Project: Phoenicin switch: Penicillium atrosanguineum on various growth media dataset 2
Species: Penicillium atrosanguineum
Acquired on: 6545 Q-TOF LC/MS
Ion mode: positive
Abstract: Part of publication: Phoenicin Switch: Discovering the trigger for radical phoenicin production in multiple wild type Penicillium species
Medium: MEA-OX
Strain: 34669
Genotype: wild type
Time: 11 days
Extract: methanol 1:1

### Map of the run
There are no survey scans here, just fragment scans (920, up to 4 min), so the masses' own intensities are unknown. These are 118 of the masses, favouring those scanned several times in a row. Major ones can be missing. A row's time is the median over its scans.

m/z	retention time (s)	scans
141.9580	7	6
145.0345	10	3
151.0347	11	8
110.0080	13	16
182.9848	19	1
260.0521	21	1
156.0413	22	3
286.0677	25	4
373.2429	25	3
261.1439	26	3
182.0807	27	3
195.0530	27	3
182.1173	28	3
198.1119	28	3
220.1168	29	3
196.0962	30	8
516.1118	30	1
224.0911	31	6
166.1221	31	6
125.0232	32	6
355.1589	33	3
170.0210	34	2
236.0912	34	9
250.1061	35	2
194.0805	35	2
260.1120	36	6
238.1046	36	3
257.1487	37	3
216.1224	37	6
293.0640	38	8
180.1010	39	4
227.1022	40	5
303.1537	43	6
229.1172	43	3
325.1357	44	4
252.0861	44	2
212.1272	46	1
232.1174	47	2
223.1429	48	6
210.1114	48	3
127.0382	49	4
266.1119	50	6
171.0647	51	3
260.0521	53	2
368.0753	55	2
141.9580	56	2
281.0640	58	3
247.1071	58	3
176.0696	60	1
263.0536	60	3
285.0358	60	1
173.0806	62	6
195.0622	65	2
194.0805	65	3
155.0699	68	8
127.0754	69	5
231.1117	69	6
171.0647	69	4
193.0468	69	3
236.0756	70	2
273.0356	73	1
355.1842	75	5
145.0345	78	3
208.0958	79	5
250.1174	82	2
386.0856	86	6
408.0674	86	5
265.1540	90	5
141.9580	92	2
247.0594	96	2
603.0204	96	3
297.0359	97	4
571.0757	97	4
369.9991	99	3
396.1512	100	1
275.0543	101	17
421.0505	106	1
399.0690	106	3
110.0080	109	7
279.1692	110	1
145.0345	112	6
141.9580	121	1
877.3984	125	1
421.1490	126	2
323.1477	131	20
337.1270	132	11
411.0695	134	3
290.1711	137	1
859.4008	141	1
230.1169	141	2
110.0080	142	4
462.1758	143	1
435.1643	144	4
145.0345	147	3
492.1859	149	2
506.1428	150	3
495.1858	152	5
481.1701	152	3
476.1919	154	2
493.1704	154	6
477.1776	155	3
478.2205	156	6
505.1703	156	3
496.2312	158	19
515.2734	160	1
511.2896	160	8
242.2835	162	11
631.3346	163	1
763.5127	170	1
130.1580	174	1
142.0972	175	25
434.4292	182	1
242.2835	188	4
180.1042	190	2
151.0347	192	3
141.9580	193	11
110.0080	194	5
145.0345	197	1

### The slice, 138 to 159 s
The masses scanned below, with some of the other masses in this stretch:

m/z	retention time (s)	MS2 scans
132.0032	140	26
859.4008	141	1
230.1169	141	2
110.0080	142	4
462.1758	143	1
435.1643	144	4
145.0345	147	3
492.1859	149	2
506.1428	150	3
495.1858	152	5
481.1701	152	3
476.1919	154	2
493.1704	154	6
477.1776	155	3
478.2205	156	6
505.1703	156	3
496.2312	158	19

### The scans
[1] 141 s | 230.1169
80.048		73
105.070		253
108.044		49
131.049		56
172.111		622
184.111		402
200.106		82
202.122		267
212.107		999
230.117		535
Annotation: Ion C14H16NO2+, likely [M+H]+ of C14H15NO2; structure open. Estimated probability 0.95.
Fragment ions:
  80.048 C5H6N+
  105.070 C8H9+
  108.044 C6H6NO+
  131.049 C9H7O+ (loss of C5H9NO)
  172.111 C12H14N+ (loss of C2H2O2)
  184.111 C13H14N+ (loss of CH2O2)
  200.106 C13H14NO+ (loss of CH2O)
  202.122 C13H16NO+ (loss of CO)
  212.107 C14H14NO+ (loss of H2O)
  230.117 precursor

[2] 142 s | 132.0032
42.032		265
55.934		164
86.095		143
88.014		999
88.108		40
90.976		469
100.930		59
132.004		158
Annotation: Probably not a sample metabolite as such: salt cluster ion, C3H4NO2Na2+. A better scan would help confirm this. Estimated probability 0.95.

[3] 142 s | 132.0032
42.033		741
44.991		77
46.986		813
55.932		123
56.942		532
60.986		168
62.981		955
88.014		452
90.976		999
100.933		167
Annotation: Reads as inorganic or metal-containing ion. Estimated probability 0.80.

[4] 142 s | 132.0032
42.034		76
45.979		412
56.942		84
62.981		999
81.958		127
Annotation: Reads as inorganic or metal-containing ion. Estimated probability 0.80.

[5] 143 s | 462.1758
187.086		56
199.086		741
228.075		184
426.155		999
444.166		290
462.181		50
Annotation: Ion C24H24N5O5+, likely [M+H]+ of C24H23N5O5; structure open. Estimated probability 0.98. Class: Diazanaphthalenes.
Fragment ions:
  187.086 C11H11N2O+
  199.086 C12H11N2O+
  426.155 C24H20N5O3+ (loss of 2 H2O)
  444.166 C24H22N5O4+ (loss of H2O)
  462.181 precursor
Ranked candidates for C24H23N5O5 [M+H]+:
  0.18 3-hydroxyfumiquinazoline a, CC1NC2N(C1=O)c1ccccc1C2(O)CC1C(=O)NC(C)(O)c2nc3ccccc3c(=O)n21
  0.82 not listed

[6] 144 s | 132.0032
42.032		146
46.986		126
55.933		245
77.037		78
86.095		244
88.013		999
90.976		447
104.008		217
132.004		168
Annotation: Probably not a sample metabolite as such: salt cluster ion, C3H4NO2Na2+. A better scan would help confirm this. Estimated probability 0.95.

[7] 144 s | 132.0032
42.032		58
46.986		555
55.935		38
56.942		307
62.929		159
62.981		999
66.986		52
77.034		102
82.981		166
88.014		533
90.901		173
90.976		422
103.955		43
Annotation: Reads as inorganic or metal-containing ion. Estimated probability 0.80.

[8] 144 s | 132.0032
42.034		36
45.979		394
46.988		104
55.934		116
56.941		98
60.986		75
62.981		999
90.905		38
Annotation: Reads as inorganic or metal-containing ion. Estimated probability 0.80.

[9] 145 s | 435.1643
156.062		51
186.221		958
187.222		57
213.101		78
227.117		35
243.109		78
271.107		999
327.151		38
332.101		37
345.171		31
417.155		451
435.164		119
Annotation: Likely Tryptoquivaline Q, CC1(C)NC2N(C1=O)c1ccccc1C2(O)CC(C(=O)O)n1cnc2ccccc2c1=O (C23H22N4O5, [M+H]+). Estimated probability 0.71. Class: Diazanaphthalenes. A better scan would help confirm this.
Fragment ions:
  213.101 C13H13N2O+
  271.107 C15H15N2O3+
  417.155 C23H21N4O4+ (loss of H2O)
  435.164 precursor
Ranked candidates for C23H22N4O5 [M+H]+:
  0.71 Tryptoquivaline Q, CC1(C)NC2N(C1=O)c1ccccc1C2(O)CC(C(=O)O)n1cnc2ccccc2c1=O
  0.29 not listed

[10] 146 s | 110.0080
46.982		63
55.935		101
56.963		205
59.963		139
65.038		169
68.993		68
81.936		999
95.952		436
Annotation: Reads as inorganic or metal-containing ion. Estimated probability 0.80.

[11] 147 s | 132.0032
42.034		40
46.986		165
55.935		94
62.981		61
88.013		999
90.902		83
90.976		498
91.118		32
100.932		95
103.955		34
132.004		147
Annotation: Probably not a sample metabolite as such: salt cluster ion, C3H4NO2Na2+. A better scan would help confirm this. Estimated probability 0.95.

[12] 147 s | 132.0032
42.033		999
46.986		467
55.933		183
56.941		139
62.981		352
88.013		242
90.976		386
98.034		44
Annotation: Reads as inorganic or metal-containing ion. Estimated probability 0.80.

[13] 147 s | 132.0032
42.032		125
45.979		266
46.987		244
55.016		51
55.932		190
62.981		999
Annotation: Reads as inorganic or metal-containing ion. Estimated probability 0.80.

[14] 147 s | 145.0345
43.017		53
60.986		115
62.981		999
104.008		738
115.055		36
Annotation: Reads as inorganic or metal-containing ion. A better scan would help confirm this. Estimated probability 0.70.

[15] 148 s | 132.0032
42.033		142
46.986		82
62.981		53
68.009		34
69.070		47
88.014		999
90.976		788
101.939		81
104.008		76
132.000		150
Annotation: Reads as inorganic or metal-containing ion. A better scan would help confirm this. Estimated probability 0.78.

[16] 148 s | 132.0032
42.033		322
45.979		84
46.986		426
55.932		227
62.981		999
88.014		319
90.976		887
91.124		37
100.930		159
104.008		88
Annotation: Reads as inorganic or metal-containing ion. Estimated probability 0.80.

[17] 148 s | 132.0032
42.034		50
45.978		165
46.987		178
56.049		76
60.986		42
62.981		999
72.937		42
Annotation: Reads as inorganic or metal-containing ion. Estimated probability 0.80.

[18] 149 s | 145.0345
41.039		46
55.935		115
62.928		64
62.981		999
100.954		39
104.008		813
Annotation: Reads as inorganic or metal-containing ion. A better scan would help confirm this. Estimated probability 0.68.

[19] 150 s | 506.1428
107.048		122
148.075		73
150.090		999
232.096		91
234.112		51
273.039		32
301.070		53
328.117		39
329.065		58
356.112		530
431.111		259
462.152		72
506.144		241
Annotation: Best ion formula, uncertain: C27H24NO9+. Estimated probability 0.61.
Fragment ions:
  107.048 C7H7O+
  148.075 C9H10NO+
  150.090 C9H12NO+
  232.096 C13H14NO3+
  234.112 C13H16NO3+
  301.070 C16H13O6+
  329.065 C17H13O7+
  356.112 C19H18NO6+
  431.111 C25H19O7+ (loss of C2H5NO2)
  462.152 C26H24NO7+ (loss of CO2)
  506.144 precursor

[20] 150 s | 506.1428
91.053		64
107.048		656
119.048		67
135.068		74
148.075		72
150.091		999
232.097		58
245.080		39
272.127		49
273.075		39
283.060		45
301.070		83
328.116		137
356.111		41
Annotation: Ranked ion formulas (unconfirmed): C27H24NO9+ 0.13.

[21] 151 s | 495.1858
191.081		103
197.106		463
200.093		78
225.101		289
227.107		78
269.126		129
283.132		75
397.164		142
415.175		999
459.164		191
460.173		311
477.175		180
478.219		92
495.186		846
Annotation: Best ion formula, uncertain: C25H27N4O7+. This ion alone may not settle the call. Estimated probability 0.84.
Fragment ions:
  191.081 C10H11N2O2+
  197.106 C13H13N2+
  200.093 C9H14NO4+
  225.101 C14H13N2O+
  283.132 C18H19O3+
  459.164 C25H23N4O5+ (loss of 2 H2O)
  477.175 C25H25N4O6+ (loss of H2O)
  495.186 precursor

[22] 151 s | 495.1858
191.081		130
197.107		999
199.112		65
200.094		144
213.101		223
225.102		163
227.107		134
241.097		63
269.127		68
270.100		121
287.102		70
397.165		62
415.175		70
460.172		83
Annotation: Best ion formula, uncertain: C25H27N4O7+. This ion alone may not settle the call. Estimated probability 0.87.
Fragment ions:
  191.081 C10H11N2O2+
  197.107 C13H13N2+
  213.101 C13H13N2O+
  225.102 C14H13N2O+
  227.107 C15H15O2+
  241.097 C14H13N2O2+
  270.100 C18H12N3+
  287.102 C15H15N2O4+

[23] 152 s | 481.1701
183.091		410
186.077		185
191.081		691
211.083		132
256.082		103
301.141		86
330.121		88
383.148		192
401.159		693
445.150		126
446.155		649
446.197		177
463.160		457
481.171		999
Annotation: Ion C24H25N4O7+, likely [M+H]+ of C24H24N4O7; structure open. Estimated probability 0.90.
Fragment ions:
  183.091 C12H11N2+
  186.077 C8H12NO4+
  191.081 C10H11N2O2+
  256.082 C11H14NO6+
  330.121 C20H16N3O2+
  445.150 C24H21N4O5+ (loss of 2 H2O)
  463.160 C24H23N4O6+ (loss of H2O)
  481.171 precursor
Ranked candidates for C24H24N4O7 [M+H]+:
  0.10 CC(O)c1nc2ccccc2c(=O)n1C(CC1(O)c2ccccc2N2C(=O)C(C)N(O)C21)C(=O)O (in silico)
  0.90 not listed

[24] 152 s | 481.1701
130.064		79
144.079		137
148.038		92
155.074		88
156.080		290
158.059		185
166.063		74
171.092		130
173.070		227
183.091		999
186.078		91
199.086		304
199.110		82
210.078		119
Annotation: Probably not a sample metabolite as such: calcium adduct ion, CaC14H36N3O10Cl+. Estimated probability 0.55.

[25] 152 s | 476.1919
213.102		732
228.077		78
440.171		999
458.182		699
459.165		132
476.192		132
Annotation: Ion C25H26N5O5+, likely [M+H]+ of C25H25N5O5; structure open. Estimated probability 0.96. Class: Diazanaphthalenes.
Fragment ions:
  213.102 C13H13N2O+
  228.077 C12H10N3O2+
  440.171 C25H22N5O3+ (loss of 2 H2O)
  458.182 C25H24N5O4+ (loss of H2O)
  459.165 C25H23N4O5+ (loss of NH3)
  476.192 precursor
Ranked candidates for C25H25N5O5 [M+H]+:
  0.19 CC1(C)NC2N(C1=O)c1ccccc1C2(O)CC1C(=O)NC(C)(O)c2nc3ccccc3c(=O)n21 (in silico)
  0.81 not listed

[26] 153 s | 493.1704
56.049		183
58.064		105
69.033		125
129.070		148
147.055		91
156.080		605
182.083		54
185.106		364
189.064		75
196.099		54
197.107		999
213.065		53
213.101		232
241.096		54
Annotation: By mass alone: 58.064 C3H8N+, 56.049 C3H6N+.

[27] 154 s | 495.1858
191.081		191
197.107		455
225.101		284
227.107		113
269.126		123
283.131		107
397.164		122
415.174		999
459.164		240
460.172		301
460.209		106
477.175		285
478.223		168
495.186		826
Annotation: Ion C25H27N4O7+, likely [M+H]+ of C25H26N4O7; structure open. Estimated probability 0.82.
Fragment ions:
  191.081 C10H11N2O2+
  197.107 C13H13N2+
  225.101 C14H13N2O+
  227.107 C15H15O2+
  459.164 C25H23N4O5+ (loss of 2 H2O)
  477.175 C25H25N4O6+ (loss of H2O)
  495.186 precursor

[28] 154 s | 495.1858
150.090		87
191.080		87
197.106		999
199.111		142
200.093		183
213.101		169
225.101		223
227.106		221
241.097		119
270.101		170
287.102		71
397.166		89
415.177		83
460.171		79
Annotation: Ion C25H27N4O7+, likely [M+H]+ of C25H26N4O7; structure open. A better scan would help confirm this. Estimated probability 0.77.
Fragment ions:
  150.090 C9H12NO+
  191.080 C10H11N2O2+
  197.106 C13H13N2+
  200.093 C9H14NO4+
  213.101 C13H13N2O+
  225.101 C14H13N2O+
  227.106 C15H15O2+
  241.097 C14H13N2O2+
  270.101 C18H12N3+
  287.102 C15H15N2O4+

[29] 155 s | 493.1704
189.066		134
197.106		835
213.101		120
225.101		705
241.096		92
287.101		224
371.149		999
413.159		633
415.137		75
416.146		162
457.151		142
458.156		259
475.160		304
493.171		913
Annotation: Neutral losses: H2O to 475.160, 2 H2O to 457.151. Ranked ion formulas (unconfirmed): C25H25N4O7+ 0.18; C23H30N2O8P+ 0.13.

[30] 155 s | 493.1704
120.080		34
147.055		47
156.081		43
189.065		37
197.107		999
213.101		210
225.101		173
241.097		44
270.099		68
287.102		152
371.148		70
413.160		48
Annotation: Ranked ion formulas (unconfirmed): C25H25N4O7+ 0.11.

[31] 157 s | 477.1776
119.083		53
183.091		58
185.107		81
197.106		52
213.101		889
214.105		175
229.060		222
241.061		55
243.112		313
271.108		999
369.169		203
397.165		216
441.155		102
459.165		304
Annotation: Ion C25H25N4O6+, likely [M+H]+ of C25H24N4O6; structure open. Estimated probability 0.98. Class: Carboxylic acids and derivatives.
Fragment ions:
  119.083 C9H11+
  183.091 C12H11N2+
  185.107 C12H13N2+
  197.106 C13H13N2+
  213.101 C13H13N2O+
  229.060 C12H9N2O3+
  241.061 C13H9N2O3+
  243.112 C14H15N2O2+
  271.108 C15H15N2O3+
  441.155 C25H21N4O4+ (loss of 2 H2O)
  459.165 C25H23N4O5+ (loss of H2O)
Ranked candidates for C25H24N4O6 [M+H]+:
  0.23 CC(=O)c1nc2ccccc2c(=O)n1C(CC1(O)c2ccccc2N2C(=O)C(C)(C)NC21)C(=O)O
  0.77 not listed

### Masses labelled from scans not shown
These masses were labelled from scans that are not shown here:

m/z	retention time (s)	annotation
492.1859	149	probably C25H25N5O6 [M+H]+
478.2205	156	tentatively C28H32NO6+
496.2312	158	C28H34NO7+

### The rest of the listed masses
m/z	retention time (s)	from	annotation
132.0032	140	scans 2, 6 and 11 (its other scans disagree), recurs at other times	probably a salt cluster ion (perhaps background, or a peak's tail)
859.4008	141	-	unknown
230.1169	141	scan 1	probably C14H15NO2 [M+H]+
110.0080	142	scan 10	probably an inorganic or metal-containing ion
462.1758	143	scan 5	probably C24H23N5O5 [M+H]+
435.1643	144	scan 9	likely Tryptoquivaline Q, C23H22N4O5 [M+H]+
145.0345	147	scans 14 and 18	probably an inorganic or metal-containing ion
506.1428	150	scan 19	tentatively C27H24NO9+
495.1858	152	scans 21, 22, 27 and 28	probably C25H26N4O7 [M+H]+
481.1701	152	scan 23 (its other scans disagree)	probably C24H24N4O7 [M+H]+
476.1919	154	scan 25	probably C25H25N5O5 [M+H]+
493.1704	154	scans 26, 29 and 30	unknown
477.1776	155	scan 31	probably C25H24N4O6 [M+H]+
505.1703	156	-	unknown